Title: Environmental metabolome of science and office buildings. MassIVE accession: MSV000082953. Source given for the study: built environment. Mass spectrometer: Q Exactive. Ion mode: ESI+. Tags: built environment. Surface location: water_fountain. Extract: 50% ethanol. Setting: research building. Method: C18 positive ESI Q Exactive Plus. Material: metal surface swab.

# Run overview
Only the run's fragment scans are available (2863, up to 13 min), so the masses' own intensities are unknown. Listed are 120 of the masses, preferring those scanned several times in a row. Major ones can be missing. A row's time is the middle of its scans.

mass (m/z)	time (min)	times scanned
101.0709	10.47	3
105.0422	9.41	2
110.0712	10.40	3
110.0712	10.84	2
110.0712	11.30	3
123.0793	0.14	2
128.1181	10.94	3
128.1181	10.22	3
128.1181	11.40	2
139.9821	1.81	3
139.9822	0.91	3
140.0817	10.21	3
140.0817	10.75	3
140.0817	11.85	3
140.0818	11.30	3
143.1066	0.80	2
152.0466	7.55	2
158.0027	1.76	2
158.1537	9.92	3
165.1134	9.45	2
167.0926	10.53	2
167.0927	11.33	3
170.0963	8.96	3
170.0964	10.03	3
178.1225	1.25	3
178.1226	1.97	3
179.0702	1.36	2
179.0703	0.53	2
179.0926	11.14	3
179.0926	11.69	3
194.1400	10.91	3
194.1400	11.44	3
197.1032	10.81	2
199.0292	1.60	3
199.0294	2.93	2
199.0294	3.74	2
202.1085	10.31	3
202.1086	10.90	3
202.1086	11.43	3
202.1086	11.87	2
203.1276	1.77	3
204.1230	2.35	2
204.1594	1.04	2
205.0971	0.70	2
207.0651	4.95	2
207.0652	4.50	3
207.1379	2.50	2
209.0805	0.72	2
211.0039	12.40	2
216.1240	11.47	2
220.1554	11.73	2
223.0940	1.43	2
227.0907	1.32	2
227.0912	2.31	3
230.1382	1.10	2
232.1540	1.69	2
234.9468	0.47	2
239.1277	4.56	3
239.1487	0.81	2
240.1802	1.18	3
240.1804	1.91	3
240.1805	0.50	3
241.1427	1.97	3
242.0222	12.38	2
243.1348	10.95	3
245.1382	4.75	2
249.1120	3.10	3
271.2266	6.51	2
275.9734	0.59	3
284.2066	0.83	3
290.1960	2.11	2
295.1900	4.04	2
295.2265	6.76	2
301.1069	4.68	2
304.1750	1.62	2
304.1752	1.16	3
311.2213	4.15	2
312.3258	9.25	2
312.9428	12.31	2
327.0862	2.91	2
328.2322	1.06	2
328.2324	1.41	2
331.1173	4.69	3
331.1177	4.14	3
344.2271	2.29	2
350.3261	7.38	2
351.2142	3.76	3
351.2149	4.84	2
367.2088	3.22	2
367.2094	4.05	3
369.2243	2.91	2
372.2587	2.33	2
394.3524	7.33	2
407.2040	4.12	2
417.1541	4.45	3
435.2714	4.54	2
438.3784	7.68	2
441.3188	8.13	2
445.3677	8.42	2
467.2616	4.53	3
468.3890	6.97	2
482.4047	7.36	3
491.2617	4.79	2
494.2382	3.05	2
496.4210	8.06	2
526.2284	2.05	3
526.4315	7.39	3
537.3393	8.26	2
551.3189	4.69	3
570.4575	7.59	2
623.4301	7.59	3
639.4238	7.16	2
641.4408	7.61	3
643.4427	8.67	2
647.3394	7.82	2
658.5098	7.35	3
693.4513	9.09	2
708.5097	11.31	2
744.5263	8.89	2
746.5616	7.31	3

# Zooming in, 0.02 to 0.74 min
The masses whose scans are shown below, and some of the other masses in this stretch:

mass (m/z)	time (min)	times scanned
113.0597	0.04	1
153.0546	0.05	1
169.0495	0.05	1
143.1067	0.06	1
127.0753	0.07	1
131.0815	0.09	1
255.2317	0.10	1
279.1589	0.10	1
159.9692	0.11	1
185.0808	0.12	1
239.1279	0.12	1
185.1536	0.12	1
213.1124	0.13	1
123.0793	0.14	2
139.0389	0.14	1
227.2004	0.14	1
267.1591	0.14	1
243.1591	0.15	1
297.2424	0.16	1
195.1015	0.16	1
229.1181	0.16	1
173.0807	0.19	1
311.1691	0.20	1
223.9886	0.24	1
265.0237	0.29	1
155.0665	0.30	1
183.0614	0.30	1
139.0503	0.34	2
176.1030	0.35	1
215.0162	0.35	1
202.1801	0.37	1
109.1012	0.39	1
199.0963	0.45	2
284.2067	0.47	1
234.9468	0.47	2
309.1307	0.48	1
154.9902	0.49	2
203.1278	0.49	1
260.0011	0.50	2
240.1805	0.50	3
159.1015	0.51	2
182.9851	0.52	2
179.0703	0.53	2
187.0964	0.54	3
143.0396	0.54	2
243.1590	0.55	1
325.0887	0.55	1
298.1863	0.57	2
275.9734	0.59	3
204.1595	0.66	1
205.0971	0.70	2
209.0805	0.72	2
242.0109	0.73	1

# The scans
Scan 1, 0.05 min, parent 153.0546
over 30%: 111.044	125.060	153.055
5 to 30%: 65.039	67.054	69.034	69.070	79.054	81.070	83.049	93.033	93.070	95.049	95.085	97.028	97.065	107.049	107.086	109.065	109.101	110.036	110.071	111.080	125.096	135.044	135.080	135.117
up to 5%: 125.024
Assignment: Composition C8H9O3+; not identified further. (p = 1.00).
Assigned peaks: 153.055 precursor; 135.044 C8H7O2+ (loss of H2O); 125.060 C7H9O2+ (loss of CO); 125.024 C6H5O3+ (loss of C2H4); 111.044 C6H7O2+ (loss of C2H2O); 109.065 C7H9O+ (loss of CO2); 107.049 C7H7O+ (loss of CH2O2); 97.065 C6H9O+ (loss of C2O2); 97.028 C5H5O2+ (loss of C3H4O); 95.049 C6H7O+ (loss of C2H2O2); 93.033 C6H5O+ (loss of C2H4O2); 83.049 C5H7O+ (loss of C3H2O2); 81.070 C6H9+ (loss of C2O3); 79.054 C6H7+ (loss of C2H2O3); 69.070 C5H9+ (loss of C3O3); 69.034 C4H5O+ (loss of C4H4O2); 67.054 C5H7+ (loss of C3H2O3); 65.039 C5H5+ (loss of C3H4O3)

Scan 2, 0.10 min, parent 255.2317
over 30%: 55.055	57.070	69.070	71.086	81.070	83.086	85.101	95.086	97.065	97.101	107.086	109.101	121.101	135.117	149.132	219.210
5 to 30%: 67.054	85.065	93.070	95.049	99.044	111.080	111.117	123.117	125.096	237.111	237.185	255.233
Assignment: Composition C16H31O2+; not identified further. (p = 1.00).
Assigned peaks: 255.233 precursor; 219.210 C16H27+ (loss of 2 H2O); 135.117 C10H15+; 123.117 C9H15+ (loss of C7H16O2); 111.117 C8H15+ (loss of C8H16O2); 111.080 C7H11O+ (loss of C9H20O); 109.101 C8H13+ (loss of C8H18O2); 107.086 C8H11+; 99.044 C5H7O2+ (loss of C11H24); 97.101 C7H13+ (loss of C9H18O2); 97.065 C6H9O+ (loss of C10H22O); 95.086 C7H11+ (loss of C9H20O2); 95.049 C6H7O+; 93.070 C7H9+; 85.101 C6H13+ (loss of C10H18O2); 85.065 C5H9O+ (loss of C11H22O); 83.086 C6H11+ (loss of C10H20O2); 81.070 C6H9+ (loss of C10H22O2); 71.086 C5H11+ (loss of C11H20O2); 69.070 C5H9+ (loss of C11H22O2); 67.054 C5H7+ (loss of C11H24O2); 57.070 C4H9+ (loss of C12H22O2); 55.055 C4H7+

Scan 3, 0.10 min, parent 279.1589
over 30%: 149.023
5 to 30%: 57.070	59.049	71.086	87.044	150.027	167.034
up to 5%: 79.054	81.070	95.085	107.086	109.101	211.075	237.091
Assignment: Composition C16H23O4+; not identified further. (p = 1.00).
Assigned peaks: 167.034 C8H7O4+ (loss of C8H16); 149.023 C8H5O3+ (loss of C8H18O); 95.085 C7H11+ (loss of C9H12O4); 87.044 C4H7O2+ (loss of C12H16O2); 81.070 C6H9+ (loss of C10H14O4); 79.054 C6H7+; 71.086 C5H11+; 59.049 C3H7O+; 57.070 C4H9+

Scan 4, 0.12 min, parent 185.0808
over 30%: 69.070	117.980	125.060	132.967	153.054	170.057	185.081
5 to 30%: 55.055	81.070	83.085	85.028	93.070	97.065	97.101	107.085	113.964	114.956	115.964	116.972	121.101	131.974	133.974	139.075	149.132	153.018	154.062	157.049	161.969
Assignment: Composition C9H13O4+; not identified further. (p = 0.99).
Assigned peaks: 185.081 precursor; 170.057 C8H10O4+•; 157.049 C7H9O4+ (loss of C2H4); 154.062 C8H10O3+•; 153.054 C8H9O3+ (loss of CH4O); 139.075 C8H11O2+ (loss of CH2O2); 125.060 C7H9O2+ (loss of C2H4O2); 107.085 C8H11+ (loss of CH2O4); 97.101 C7H13+ (loss of C2O4); 97.065 C6H9O+ (loss of C3H4O3); 93.070 C7H9+ (loss of C2H4O4); 85.028 C4H5O2+ (loss of C5H8O2); 83.085 C6H11+ (loss of C3H2O4); 81.070 C6H9+ (loss of C3H4O4); 69.070 C5H9+ (loss of C4H4O4); 55.055 C4H7+ (loss of C5H6O4)

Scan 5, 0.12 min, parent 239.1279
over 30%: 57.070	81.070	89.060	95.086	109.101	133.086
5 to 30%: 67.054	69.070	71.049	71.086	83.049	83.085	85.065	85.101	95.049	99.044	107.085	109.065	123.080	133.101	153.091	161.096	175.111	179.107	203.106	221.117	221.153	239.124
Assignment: C13H19O4+; most likely C13H18O4 as [M+H]+. No structure assigned. (p = 0.93).
Assigned peaks: 221.117 C13H17O3+ (loss of H2O); 203.106 C13H15O2+ (loss of 2 H2O); 179.107 C11H15O2+ (loss of C2H4O2); 175.111 C12H15O+ (loss of CH2O2 + H2O); 161.096 C11H13O+ (loss of C2H6O3); 153.091 C9H13O2+ (loss of C4H6O2); 133.101 C10H13+ (loss of C3H6O4); 133.086 C6H13O3+ (loss of C7H6O); 123.080 C8H11O+ (loss of C5H8O3); 109.101 C8H13+ (loss of C5H6O4); 109.065 C7H9O+ (loss of C6H10O3); 107.085 C8H11+ (loss of C5H8O4); 99.044 C5H7O2+ (loss of C8H12O2); 95.086 C7H11+ (loss of C6H8O4); 95.049 C6H7O+ (loss of C7H12O3); 89.060 C4H9O2+ (loss of C9H10O2); 85.101 C6H13+ (loss of C7H6O4); 85.065 C5H9O+ (loss of C8H10O3); 83.085 C6H11+ (loss of C7H8O4); 83.049 C5H7O+ (loss of C8H12O3); 81.070 C6H9+ (loss of C7H10O4); 71.086 C5H11+ (loss of C8H8O4); 71.049 C4H7O+ (loss of C9H12O3); 69.070 C5H9+ (loss of C8H10O4); 67.054 C5H7+ (loss of C8H12O4); 57.070 C4H9+ (loss of C9H10O4)

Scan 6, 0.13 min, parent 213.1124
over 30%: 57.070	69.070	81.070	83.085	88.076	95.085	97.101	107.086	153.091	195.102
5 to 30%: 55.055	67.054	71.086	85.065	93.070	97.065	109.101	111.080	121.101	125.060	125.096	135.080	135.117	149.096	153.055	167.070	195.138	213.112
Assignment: C11H17O4+; most likely C11H16O4 as [M+H]+. No structure assigned. (p = 0.93).
Assigned peaks: 213.112 precursor; 195.102 C11H15O3+ (loss of H2O); 167.070 C9H11O3+ (loss of C2H6O); 153.091 C9H13O2+ (loss of C2H4O2); 153.055 C8H9O3+ (loss of C3H8O); 149.096 C10H13O+ (loss of CH2O2 + H2O); 135.117 C10H15+ (loss of CH2O4); 135.080 C9H11O+ (loss of C2H6O3); 125.060 C7H9O2+ (loss of C4H8O2); 111.080 C7H11O+ (loss of C4H6O3); 109.101 C8H13+ (loss of C3H4O4); 107.086 C8H11+ (loss of C3H6O4); 97.101 C7H13+ (loss of C4H4O4); 97.065 C6H9O+ (loss of C5H8O3); 95.085 C7H11+ (loss of C4H6O4); 93.070 C7H9+ (loss of C4H8O4); 85.065 C5H9O+ (loss of C6H8O3); 83.085 C6H11+ (loss of C5H6O4); 81.070 C6H9+ (loss of C5H8O4); 71.086 C5H11+ (loss of C6H6O4); 69.070 C5H9+ (loss of C6H8O4); 67.054 C5H7+ (loss of C6H10O4); 57.070 C4H9+ (loss of C7H8O4); 55.055 C4H7+ (loss of C7H10O4)

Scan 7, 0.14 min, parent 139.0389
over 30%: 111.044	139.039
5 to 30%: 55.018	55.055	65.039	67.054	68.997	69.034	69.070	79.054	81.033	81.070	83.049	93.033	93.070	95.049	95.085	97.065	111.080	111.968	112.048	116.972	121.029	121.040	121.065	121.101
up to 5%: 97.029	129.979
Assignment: C7H7O3+; most likely C7H6O3 as [M+H]+. No structure assigned. (p = 0.94).
Structure candidates for C7H6O3 [M+H]+, most likely first: COC1=CC(=O)C=CC1=O, p=13%; 4-methoxycyclohexa-3,5-diene-1,2-dione, COC1=CC(=O)C(=O)C=C1, p=9%; 3-methoxy-[1,2]benzoquinone, COC1=CC=CC(=O)C1=O, p=7%; 2-hydroxy-5-methylcyclohexa-2,5-diene-1,4-dione, CC1=CC(=O)C(O)=CC1=O, p=5%; 4-(hydroxymethyl)cyclohexa-3,5-diene-1,2-dione, O=C1C=CC(CO)=CC1=O, p=4%; something else, p=62%
Assigned peaks: 139.039 precursor; 121.029 C7H5O2+ (loss of H2O); 111.044 C6H7O2+ (loss of CO); 97.029 C5H5O2+ (loss of C2H2O); 95.049 C6H7O+ (loss of CO2); 93.033 C6H5O+ (loss of CH2O2); 83.049 C5H7O+ (loss of C2O2); 81.033 C5H5O+ (loss of C2H2O2); 69.034 C4H5O+ (loss of C3H2O2); 68.997 C3HO2+ (loss of C4H6O); 67.054 C5H7+ (loss of C2O3); 65.039 C5H5+ (loss of C2H2O3); 55.055 C4H7+ (loss of C3O3); 55.018 C3H3O+ (loss of C4H4O2)

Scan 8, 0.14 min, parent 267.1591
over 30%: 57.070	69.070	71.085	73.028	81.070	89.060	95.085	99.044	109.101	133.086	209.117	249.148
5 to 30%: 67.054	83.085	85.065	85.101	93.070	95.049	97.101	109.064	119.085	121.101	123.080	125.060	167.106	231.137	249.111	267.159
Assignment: Composition C15H23O4+; not identified further. (p = 0.99).
Assigned peaks: 267.159 precursor; 249.148 C15H21O3+ (loss of H2O); 231.137 C15H19O2+ (loss of 2 H2O); 209.117 C12H17O3+ (loss of C3H6O); 167.106 C10H15O2+ (loss of C5H8O2); 125.060 C7H9O2+ (loss of C8H14O2); 123.080 C8H11O+ (loss of C7H12O3); 119.085 C9H11+ (loss of C6H12O4); 109.101 C8H13+ (loss of C7H10O4); 109.064 C7H9O+ (loss of C8H14O3); 99.044 C5H7O2+ (loss of C10H16O2); 97.101 C7H13+ (loss of C8H10O4); 95.085 C7H11+ (loss of C8H12O4); 95.049 C6H7O+ (loss of C9H16O3); 93.070 C7H9+ (loss of C8H14O4); 85.101 C6H13+ (loss of C9H10O4); 85.065 C5H9O+ (loss of C10H14O3); 83.085 C6H11+ (loss of C9H12O4); 81.070 C6H9+ (loss of C9H14O4); 73.028 C3H5O2+ (loss of C12H18O2); 71.085 C5H11+ (loss of C10H12O4); 69.070 C5H9+ (loss of C10H14O4); 67.054 C5H7+; 57.070 C4H9+

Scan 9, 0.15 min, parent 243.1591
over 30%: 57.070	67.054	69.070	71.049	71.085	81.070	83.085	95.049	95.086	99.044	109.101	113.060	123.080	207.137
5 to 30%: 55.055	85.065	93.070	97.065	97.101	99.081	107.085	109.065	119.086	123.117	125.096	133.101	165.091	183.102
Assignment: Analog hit: 12-Hydroxy lauric acid | O=C(O)CCCCCCCCCCCO | [M+H-H2O]+ | delta +43.9898 | +CO2. 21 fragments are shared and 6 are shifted. Ion formula C13H23O4+. The scaffold is a hypothesis.
Assigned peaks: 207.137 C13H19O2+ (loss of 2 H2O); 183.102 C10H15O3+ (loss of C3H8O); 165.091 C10H13O2+; 123.117 C9H15+ (loss of C4H8O4); 113.060 C6H9O2+ (loss of C7H14O2); 109.101 C8H13+ (loss of C5H10O4); 107.085 C8H11+ (loss of C5H12O4); 99.081 C6H11O+ (loss of C7H12O3); 99.044 C5H7O2+ (loss of C8H16O2); 97.101 C7H13+ (loss of C6H10O4); 97.065 C6H9O+ (loss of C7H14O3); 95.086 C7H11+ (loss of C6H12O4); 93.070 C7H9+ (loss of C6H14O4); 85.065 C5H9O+ (loss of C8H14O3); 83.085 C6H11+ (loss of C7H12O4); 81.070 C6H9+ (loss of C7H14O4); 71.085 C5H11+ (loss of C8H12O4); 71.049 C4H7O+ (loss of C9H16O3); 69.070 C5H9+ (loss of C8H14O4); 67.054 C5H7+ (loss of C8H16O4); 57.070 C4H9+ (loss of C9H14O4); 55.055 C4H7+ (loss of C9H16O4)

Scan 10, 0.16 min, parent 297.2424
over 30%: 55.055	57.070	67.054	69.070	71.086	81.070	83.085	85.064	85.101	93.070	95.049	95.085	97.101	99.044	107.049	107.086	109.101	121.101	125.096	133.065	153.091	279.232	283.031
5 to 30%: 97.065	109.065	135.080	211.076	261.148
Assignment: Composition C18H33O3+; not identified further. (p = 1.00).
Assigned peaks: 279.232 C18H31O2+ (loss of H2O); 153.091 C9H13O2+ (loss of C9H20O); 135.080 C9H11O+; 133.065 C9H9O+; 109.101 C8H13+ (loss of C10H20O3); 109.065 C7H9O+ (loss of C11H24O2); 107.086 C8H11+ (loss of C10H22O3); 107.049 C7H7O+; 99.044 C5H7O2+ (loss of C13H26O); 97.101 C7H13+; 97.065 C6H9O+; 95.085 C7H11+; 95.049 C6H7O+; 93.070 C7H9+; 85.101 C6H13+; 85.064 C5H9O+; 83.085 C6H11+; 81.070 C6H9+; 71.086 C5H11+; 69.070 C5H9+; 67.054 C5H7+; 57.070 C4H9+; 55.055 C4H7+

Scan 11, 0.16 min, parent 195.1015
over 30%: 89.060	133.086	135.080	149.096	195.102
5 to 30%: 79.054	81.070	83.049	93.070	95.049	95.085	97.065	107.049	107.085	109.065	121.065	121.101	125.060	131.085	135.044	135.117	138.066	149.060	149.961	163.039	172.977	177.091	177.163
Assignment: Composition C11H15O3+; not identified further. (p = 1.00).
Assigned peaks: 195.102 precursor; 177.091 C11H13O2+ (loss of H2O); 149.096 C10H13O+ (loss of CH2O2); 149.060 C9H9O2+ (loss of C2H6O); 135.080 C9H11O+ (loss of C2H4O2); 135.044 C8H7O2+ (loss of C3H8O); 131.085 C10H11+ (loss of CH2O2 + H2O); 125.060 C7H9O2+ (loss of C4H6O); 121.065 C8H9O+ (loss of C3H6O2); 109.065 C7H9O+ (loss of C4H6O2); 107.085 C8H11+ (loss of C3H4O3); 107.049 C7H7O+ (loss of C4H8O2); 97.065 C6H9O+ (loss of C5H6O2); 95.085 C7H11+ (loss of C4H4O3); 95.049 C6H7O+ (loss of C5H8O2); 93.070 C7H9+ (loss of C4H6O3); 83.049 C5H7O+ (loss of C6H8O2); 81.070 C6H9+ (loss of C5H6O3); 79.054 C6H7+ (loss of C5H8O3)

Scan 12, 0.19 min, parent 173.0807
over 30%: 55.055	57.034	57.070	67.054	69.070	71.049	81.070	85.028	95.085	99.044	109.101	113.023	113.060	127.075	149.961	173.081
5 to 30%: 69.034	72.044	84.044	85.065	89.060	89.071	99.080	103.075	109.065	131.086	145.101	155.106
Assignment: Composition C8H13O4+; not identified further. (p = 0.99).
Assigned peaks: 173.081 precursor; 127.075 C7H11O2+ (loss of CH2O2); 113.060 C6H9O2+ (loss of C2H4O2); 113.023 C5H5O3+ (loss of C3H8O); 109.065 C7H9O+ (loss of CH2O2 + H2O); 103.075 C5H11O2+ (loss of C3H2O2); 99.080 C6H11O+ (loss of C2H2O3); 99.044 C5H7O2+ (loss of C3H6O2); 95.085 C7H11+ (loss of CH2O4); 89.060 C4H9O2+ (loss of C4H4O2); 85.065 C5H9O+ (loss of C3H4O3); 85.028 C4H5O2+ (loss of C4H8O2); 81.070 C6H9+ (loss of C2H4O4); 71.049 C4H7O+ (loss of C4H6O3); 69.070 C5H9+ (loss of C3H4O4); 69.034 C4H5O+ (loss of C4H8O3); 67.054 C5H7+ (loss of C3H6O4); 57.070 C4H9+ (loss of C4H4O4); 57.034 C3H5O+ (loss of C5H8O3); 55.055 C4H7+ (loss of C4H6O4)

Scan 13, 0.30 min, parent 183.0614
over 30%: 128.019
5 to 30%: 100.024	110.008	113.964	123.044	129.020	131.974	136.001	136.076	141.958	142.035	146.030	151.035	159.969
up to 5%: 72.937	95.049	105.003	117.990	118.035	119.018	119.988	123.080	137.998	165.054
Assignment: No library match. No formula scored well.

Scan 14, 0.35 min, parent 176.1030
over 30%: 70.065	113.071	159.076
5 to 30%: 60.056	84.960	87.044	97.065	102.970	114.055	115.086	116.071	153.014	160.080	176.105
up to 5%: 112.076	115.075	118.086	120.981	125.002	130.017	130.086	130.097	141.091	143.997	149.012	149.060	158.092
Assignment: C6H14N3O3+; most likely C6H13N3O3 as [M+H]+. No structure assigned. (p = 0.95).
Structure candidates for C6H13N3O3 [M+H]+, most likely first: Citrulline, NC(=O)NCCCC(N)C(=O)O, p=48%; something else, p=52%
Assigned peaks: 176.105 precursor; 159.076 C6H11N2O3+ (loss of NH3); 130.097 C5H12N3O+ (loss of CH2O2); 118.086 C5H12NO2+ (loss of CH2N2O); 116.071 C5H10NO2+ (loss of CH4N2O); 115.086 C5H11N2O+ (loss of CH3NO2); 114.055 C5H8NO2+ (loss of CH6N2O); 113.071 C5H9N2O+ (loss of CH5NO2); 87.044 C4H7O2+ (loss of C2H7N3O); 70.065 C4H8N+ (loss of C2H6N2O3)

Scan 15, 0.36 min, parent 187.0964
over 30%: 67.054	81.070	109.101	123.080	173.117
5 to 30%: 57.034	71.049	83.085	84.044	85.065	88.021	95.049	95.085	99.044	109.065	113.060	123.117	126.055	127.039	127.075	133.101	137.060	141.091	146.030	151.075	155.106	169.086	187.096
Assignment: Composition C9H15O4+; not identified further. (p = 1.00).
Assigned peaks: 187.096 precursor; 169.086 C9H13O3+ (loss of H2O); 151.075 C9H11O2+ (loss of 2 H2O); 141.091 C8H13O2+ (loss of CH2O2); 137.060 C8H9O2+; 127.075 C7H11O2+ (loss of C2H4O2); 127.039 C6H7O3+ (loss of C3H8O); 123.080 C8H11O+ (loss of CH2O2 + H2O); 113.060 C6H9O2+ (loss of C3H6O2); 109.101 C8H13+ (loss of CH2O4); 109.065 C7H9O+ (loss of C2H6O3); 99.044 C5H7O2+ (loss of C4H8O2); 95.085 C7H11+ (loss of C2H4O4); 95.049 C6H7O+ (loss of C3H8O3); 85.065 C5H9O+ (loss of C4H6O3); 83.085 C6H11+ (loss of C3H4O4); 81.070 C6H9+ (loss of C3H6O4); 71.049 C4H7O+ (loss of C5H8O3); 67.054 C5H7+ (loss of C4H8O4); 57.034 C3H5O+ (loss of C6H10O3)

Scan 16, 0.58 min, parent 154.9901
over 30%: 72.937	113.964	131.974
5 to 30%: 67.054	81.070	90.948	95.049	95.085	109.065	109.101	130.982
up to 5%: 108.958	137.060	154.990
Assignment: Likely iron adduct ion: FeC4H7N2O+. (p = 0.94)

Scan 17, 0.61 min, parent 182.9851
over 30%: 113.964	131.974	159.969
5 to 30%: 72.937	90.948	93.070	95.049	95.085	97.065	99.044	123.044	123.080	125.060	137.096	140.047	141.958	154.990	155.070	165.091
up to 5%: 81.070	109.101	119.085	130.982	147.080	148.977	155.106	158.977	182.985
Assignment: Likely iron adduct ion: FeC5H7N2O2+. This scan alone may not settle the call. (p = 0.86)

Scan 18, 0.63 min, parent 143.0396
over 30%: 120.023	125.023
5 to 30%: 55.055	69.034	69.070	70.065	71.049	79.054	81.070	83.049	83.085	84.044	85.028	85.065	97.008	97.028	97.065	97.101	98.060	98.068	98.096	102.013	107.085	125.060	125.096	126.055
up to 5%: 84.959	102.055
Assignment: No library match. No formula scored well. Low-mass fragments fit 98.060 C5H8NO+, 97.065 C6H9O+, 84.044 C4H6NO+, 83.049 C5H7O+, 81.070 C6H9+, 79.054 C6H7+, 71.049 C4H7O+, 70.065 C4H8N+, 69.070 C5H9+, 69.034 C4H5O+.

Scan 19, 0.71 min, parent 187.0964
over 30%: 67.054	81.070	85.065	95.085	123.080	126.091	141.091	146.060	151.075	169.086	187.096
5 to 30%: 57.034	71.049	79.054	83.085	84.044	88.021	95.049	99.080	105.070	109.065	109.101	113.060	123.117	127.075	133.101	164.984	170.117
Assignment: C9H15O4+; most likely C9H14O4 as [M+H]+. No structure assigned. (p = 0.84).
Assigned peaks: 187.096 precursor; 169.086 C9H13O3+ (loss of H2O); 151.075 C9H11O2+ (loss of 2 H2O); 141.091 C8H13O2+ (loss of CH2O2); 127.075 C7H11O2+ (loss of C2H4O2); 123.080 C8H11O+ (loss of CH2O2 + H2O); 113.060 C6H9O2+ (loss of C3H6O2); 109.101 C8H13+ (loss of CH2O4); 109.065 C7H9O+ (loss of C2H6O3); 105.070 C8H9+; 99.080 C6H11O+ (loss of C3H4O3); 95.085 C7H11+ (loss of C2H4O4); 95.049 C6H7O+ (loss of C3H8O3); 85.065 C5H9O+ (loss of C4H6O3); 83.085 C6H11+ (loss of C3H4O4); 81.070 C6H9+ (loss of C3H6O4); 79.054 C6H7+ (loss of C3H8O4); 71.049 C4H7O+ (loss of C5H8O3); 67.054 C5H7+ (loss of C4H8O4); 57.034 C3H5O+ (loss of C6H10O3)

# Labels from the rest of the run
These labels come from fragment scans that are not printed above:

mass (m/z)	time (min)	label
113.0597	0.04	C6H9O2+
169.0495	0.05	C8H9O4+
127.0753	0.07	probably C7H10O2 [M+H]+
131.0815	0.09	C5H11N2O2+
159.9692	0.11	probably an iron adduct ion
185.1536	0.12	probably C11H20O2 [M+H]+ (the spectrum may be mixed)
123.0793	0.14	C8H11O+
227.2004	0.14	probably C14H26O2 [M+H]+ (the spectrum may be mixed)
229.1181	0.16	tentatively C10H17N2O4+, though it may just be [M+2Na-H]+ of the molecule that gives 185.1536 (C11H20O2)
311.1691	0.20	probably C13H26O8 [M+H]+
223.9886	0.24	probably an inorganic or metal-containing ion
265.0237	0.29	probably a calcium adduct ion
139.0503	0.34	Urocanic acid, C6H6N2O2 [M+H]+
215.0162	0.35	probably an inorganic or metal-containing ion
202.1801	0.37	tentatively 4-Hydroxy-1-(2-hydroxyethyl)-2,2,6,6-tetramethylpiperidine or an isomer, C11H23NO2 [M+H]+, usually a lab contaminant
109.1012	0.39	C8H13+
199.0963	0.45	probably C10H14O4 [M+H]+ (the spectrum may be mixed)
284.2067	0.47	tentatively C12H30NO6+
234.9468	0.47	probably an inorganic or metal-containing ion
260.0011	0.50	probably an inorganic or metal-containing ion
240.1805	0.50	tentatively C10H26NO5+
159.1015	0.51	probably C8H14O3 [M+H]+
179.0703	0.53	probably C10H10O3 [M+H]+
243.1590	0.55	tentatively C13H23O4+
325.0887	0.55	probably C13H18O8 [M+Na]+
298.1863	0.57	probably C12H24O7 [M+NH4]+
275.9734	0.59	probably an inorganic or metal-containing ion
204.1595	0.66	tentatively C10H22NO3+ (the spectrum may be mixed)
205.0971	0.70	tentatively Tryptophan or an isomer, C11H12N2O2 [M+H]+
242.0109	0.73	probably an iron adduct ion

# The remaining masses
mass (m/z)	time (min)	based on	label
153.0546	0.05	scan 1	C8H9O3+
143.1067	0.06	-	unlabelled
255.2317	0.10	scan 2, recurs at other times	C16H31O2+ (perhaps background, or a peak's tail)
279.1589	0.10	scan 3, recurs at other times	C16H23O4+ (perhaps background, or a peak's tail)
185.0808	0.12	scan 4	C9H13O4+
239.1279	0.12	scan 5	probably C13H18O4 [M+H]+
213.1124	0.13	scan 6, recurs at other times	probably C11H16O4 [M+H]+ (perhaps background, or a peak's tail)
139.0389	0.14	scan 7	probably C7H6O3 [M+H]+
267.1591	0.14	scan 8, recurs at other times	C15H23O4+ (perhaps background, or a peak's tail)
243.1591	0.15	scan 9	C13H23O4+
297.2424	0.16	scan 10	C18H33O3+
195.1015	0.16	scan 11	C11H15O3+
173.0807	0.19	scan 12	C8H13O4+
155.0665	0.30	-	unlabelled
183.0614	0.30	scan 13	unlabelled
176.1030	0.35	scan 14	probably C6H13N3O3 [M+H]+
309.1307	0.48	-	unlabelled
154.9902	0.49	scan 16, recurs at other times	probably an iron adduct ion (perhaps background, or a peak's tail)
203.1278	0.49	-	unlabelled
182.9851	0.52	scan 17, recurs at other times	probably an iron adduct ion (perhaps background, or a peak's tail)
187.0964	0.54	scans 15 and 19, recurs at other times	probably C9H14O4 [M+H]+ (perhaps background, or a peak's tail)
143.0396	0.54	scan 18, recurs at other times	unlabelled (perhaps background, or a peak's tail)
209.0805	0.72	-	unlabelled